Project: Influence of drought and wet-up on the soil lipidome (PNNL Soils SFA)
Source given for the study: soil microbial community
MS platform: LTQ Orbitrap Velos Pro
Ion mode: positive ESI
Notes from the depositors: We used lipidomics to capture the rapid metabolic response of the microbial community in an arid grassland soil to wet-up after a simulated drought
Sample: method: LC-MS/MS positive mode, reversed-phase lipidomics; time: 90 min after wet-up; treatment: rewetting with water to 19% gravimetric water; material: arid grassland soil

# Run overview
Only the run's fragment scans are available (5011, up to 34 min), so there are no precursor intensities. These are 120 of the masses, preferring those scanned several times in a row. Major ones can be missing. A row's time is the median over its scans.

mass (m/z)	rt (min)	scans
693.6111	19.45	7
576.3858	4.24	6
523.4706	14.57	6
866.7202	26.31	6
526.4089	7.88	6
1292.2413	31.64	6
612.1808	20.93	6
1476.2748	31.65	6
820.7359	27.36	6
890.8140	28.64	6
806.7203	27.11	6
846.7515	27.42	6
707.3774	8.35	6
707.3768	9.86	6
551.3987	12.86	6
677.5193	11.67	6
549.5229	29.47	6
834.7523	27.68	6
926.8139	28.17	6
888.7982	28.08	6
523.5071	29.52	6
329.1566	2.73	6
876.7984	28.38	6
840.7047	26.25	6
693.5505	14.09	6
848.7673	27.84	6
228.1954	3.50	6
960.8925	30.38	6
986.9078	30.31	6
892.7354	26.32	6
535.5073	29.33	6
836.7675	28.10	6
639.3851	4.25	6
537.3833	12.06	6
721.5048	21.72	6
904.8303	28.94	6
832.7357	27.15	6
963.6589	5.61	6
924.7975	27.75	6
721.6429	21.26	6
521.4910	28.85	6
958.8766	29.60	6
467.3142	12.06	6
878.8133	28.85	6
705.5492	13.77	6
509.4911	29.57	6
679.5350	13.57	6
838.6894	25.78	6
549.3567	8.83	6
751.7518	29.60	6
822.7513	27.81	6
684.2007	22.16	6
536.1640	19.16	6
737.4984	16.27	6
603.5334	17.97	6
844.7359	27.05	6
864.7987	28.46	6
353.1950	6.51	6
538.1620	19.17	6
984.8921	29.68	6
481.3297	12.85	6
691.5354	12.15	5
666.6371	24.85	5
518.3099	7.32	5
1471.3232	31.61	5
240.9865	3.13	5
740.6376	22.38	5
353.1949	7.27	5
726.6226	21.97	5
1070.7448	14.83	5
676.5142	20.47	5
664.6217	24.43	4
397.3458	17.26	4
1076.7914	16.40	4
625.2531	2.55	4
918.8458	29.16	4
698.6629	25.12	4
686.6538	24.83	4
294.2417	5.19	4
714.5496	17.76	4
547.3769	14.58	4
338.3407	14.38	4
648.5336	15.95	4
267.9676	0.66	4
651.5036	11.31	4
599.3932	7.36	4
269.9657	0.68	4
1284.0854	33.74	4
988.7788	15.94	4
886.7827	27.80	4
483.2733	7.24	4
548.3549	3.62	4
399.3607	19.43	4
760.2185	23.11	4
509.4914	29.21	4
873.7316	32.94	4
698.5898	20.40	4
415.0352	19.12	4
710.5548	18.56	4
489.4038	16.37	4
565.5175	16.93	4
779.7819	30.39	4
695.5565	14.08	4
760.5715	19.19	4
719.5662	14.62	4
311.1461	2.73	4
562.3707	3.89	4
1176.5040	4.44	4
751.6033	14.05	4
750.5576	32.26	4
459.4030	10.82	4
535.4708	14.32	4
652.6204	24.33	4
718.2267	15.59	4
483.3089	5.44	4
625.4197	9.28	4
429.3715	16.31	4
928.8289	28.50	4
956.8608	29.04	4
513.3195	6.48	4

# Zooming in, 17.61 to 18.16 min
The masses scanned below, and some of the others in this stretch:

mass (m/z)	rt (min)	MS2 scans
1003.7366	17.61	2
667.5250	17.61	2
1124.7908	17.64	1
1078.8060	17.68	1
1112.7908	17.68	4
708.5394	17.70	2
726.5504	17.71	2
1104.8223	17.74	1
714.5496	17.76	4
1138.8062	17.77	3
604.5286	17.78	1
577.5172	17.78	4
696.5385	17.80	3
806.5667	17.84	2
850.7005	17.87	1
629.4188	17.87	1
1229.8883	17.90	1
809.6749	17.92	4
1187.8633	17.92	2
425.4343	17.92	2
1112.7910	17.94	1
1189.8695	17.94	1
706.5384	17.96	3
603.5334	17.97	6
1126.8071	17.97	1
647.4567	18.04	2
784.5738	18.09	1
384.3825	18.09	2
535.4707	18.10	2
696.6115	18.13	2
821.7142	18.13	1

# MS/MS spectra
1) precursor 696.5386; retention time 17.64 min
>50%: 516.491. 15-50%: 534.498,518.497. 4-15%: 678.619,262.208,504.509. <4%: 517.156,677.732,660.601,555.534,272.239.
Best ion formula, uncertain: C40H74NO8+. This scan alone may not settle the call.

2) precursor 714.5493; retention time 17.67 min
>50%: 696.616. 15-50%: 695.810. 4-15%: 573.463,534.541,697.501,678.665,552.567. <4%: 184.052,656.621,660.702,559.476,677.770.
Best ion formula, uncertain: C40H76NO9+. This scan alone may not settle the call. Much of the strong signal is not assigned to this ion.

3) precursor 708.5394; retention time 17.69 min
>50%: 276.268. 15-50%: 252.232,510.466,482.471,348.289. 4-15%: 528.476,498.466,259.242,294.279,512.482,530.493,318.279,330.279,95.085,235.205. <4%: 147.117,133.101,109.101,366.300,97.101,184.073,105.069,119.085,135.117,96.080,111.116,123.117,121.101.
A weak lead: HexCer 35:4;O2, C41H73NO8, [M+H]+.
Annotated peaks: 95.085 C7H11+ | 235.205 C16H27O+ | 252.232 C16H30NO+ | 259.242 C19H31+ | 276.268 C19H34N+ | 294.279 C19H36NO+ | 318.279 C21H36NO+ | 330.279 C22H36NO+ | 348.289 C22H38NO2+ | 482.471 C34H60N+ | 498.466 C34H60NO+ | 510.466 C35H60NO+ | 512.482 C35H62NO+ | 528.476 C35H62NO2+ | 530.493 C35H64NO2+

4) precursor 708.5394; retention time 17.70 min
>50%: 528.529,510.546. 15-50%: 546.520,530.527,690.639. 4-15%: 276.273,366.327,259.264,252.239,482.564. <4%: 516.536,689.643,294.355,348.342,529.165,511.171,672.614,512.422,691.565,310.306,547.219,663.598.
Ion formula C41H74NO8+; adduct and structure open. This scan alone may not settle the call.

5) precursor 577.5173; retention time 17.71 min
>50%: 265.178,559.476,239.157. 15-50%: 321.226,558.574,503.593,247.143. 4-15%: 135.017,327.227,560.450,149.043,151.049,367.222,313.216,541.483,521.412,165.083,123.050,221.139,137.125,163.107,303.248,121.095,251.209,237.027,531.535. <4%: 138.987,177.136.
Best ion formula, uncertain: C37H69O4+. This scan alone may not settle the call.

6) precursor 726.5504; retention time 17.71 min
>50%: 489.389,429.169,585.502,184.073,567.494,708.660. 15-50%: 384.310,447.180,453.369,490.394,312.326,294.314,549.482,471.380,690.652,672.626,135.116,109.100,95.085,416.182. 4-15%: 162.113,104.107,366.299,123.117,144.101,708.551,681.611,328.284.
Small ions: 162.113 C7H16NO3+, 144.101 C7H14NO2+, 135.116 C10H15+, 123.117 C9H15+, 109.100 C8H13+, 104.107 C5H14NO+, 95.085 C7H11+.

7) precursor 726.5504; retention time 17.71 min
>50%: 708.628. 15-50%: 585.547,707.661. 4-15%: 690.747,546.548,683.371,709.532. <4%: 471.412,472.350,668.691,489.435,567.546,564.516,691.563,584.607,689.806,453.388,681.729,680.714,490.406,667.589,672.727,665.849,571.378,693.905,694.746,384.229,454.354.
Best ion formula, uncertain: C41H76NO9+. This ion alone may not settle the call. Much of the strong signal is not assigned to this ion.

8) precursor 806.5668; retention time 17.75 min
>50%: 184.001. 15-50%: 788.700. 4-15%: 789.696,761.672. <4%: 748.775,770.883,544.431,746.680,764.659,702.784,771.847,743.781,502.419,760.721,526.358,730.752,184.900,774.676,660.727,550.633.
Ion C46H81NO8P+, likely [M+H]+ of C46H80NO8P; structure open.
Annotated peaks: 184.001 C3H7NO6P+

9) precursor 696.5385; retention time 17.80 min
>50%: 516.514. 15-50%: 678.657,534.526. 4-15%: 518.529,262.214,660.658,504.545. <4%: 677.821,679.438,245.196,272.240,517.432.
Reads as inorganic or metal-containing ion.

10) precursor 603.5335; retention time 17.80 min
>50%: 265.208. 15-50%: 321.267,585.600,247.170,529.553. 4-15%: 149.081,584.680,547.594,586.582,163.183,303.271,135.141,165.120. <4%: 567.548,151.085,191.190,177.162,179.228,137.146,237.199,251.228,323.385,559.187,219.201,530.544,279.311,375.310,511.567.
Best ion formula, uncertain: C39H71O4+. Much of the strong signal is not assigned to this ion.

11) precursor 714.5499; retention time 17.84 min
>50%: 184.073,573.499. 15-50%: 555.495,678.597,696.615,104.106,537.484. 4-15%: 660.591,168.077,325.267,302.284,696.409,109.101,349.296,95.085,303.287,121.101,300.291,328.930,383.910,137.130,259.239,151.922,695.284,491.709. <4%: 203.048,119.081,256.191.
Small ions: 121.101 C9H13+, 109.101 C8H13+, 104.106 C5H14NO+, 95.085 C7H11+.

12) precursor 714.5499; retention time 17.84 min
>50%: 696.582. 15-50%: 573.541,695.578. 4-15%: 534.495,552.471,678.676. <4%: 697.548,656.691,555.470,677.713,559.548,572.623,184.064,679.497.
Best ion formula, uncertain: C40H76NO9+. Much of the strong signal is not assigned to this ion.

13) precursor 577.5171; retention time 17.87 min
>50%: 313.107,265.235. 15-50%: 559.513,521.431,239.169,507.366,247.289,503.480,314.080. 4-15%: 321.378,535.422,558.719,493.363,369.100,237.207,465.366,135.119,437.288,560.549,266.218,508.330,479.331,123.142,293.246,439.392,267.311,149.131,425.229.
Best ion formula, uncertain: C37H69O4+.

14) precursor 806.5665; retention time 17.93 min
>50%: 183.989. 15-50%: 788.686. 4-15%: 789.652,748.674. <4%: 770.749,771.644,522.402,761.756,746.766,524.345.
Best ion formula, uncertain: C46H81NO8P+.

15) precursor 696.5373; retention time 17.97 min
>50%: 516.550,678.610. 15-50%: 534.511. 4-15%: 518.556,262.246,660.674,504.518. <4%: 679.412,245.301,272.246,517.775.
Best ion formula, uncertain: C40H74NO8+.

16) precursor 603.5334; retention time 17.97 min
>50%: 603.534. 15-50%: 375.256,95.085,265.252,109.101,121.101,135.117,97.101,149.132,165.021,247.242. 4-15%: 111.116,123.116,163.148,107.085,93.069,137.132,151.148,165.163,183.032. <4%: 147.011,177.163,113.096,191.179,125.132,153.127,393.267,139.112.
Best ion formula, uncertain: C39H71O4+.
Annotated peaks: 93.069 C7H9+ | 95.085 C7H11+ | 97.101 C7H13+ | 107.085 C8H11+ | 109.101 C8H13+ | 111.116 C8H15+ | 113.096 C7H13O+ | 121.101 C9H13+ | 123.116 C9H15+ | 125.132 C9H17+ | 135.117 C10H15+ | 137.132 C10H17+ | 149.132 C11H17+ | 151.148 C11H19+ | 153.127 C10H17O+ | 163.148 C12H19+ | 165.163 C12H21+ | 177.163 C13H21+ | 191.179 C14H23+ | 247.242 C18H31+ | 265.252 C18H33O+ | 603.534 precursor

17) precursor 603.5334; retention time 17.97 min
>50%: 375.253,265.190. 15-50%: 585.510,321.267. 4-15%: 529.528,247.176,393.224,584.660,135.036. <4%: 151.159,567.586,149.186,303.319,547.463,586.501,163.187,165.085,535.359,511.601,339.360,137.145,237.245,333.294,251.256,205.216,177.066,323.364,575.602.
Best ion formula, uncertain: C39H71O4+. This scan alone may not settle the call. Much of the strong signal is not assigned to this ion.

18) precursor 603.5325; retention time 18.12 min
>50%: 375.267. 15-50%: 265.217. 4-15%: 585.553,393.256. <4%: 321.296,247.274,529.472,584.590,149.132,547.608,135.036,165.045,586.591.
Ion formula C39H71O4+; adduct and structure open. This scan alone may not settle the call. Much of the strong signal is not assigned to this ion.

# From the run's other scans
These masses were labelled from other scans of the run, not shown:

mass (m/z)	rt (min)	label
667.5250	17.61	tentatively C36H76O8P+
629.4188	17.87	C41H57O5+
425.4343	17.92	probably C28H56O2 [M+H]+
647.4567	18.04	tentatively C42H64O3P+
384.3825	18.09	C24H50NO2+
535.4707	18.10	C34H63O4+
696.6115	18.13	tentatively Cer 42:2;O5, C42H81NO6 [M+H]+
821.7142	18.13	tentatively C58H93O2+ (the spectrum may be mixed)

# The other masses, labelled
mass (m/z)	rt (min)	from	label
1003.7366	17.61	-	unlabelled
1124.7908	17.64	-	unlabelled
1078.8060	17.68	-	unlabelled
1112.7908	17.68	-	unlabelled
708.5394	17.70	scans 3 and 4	tentatively HexCer 35:4;O2, C41H73NO8 [M+H]+
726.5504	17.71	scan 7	tentatively C41H76NO9+ (the spectrum may be mixed)
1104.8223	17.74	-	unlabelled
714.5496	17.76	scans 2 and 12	tentatively C40H76NO9+ (the spectrum may be mixed)
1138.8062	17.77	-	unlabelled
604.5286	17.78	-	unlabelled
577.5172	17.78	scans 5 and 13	tentatively C37H69O4+
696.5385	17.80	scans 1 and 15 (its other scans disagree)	tentatively C40H74NO8+
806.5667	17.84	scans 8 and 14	probably C46H80NO8P [M+H]+
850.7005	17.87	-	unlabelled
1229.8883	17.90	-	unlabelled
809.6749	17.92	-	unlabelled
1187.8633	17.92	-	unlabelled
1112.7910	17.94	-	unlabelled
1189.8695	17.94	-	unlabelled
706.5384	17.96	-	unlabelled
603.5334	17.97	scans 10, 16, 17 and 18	tentatively C39H71O4+ (the spectrum may be mixed)
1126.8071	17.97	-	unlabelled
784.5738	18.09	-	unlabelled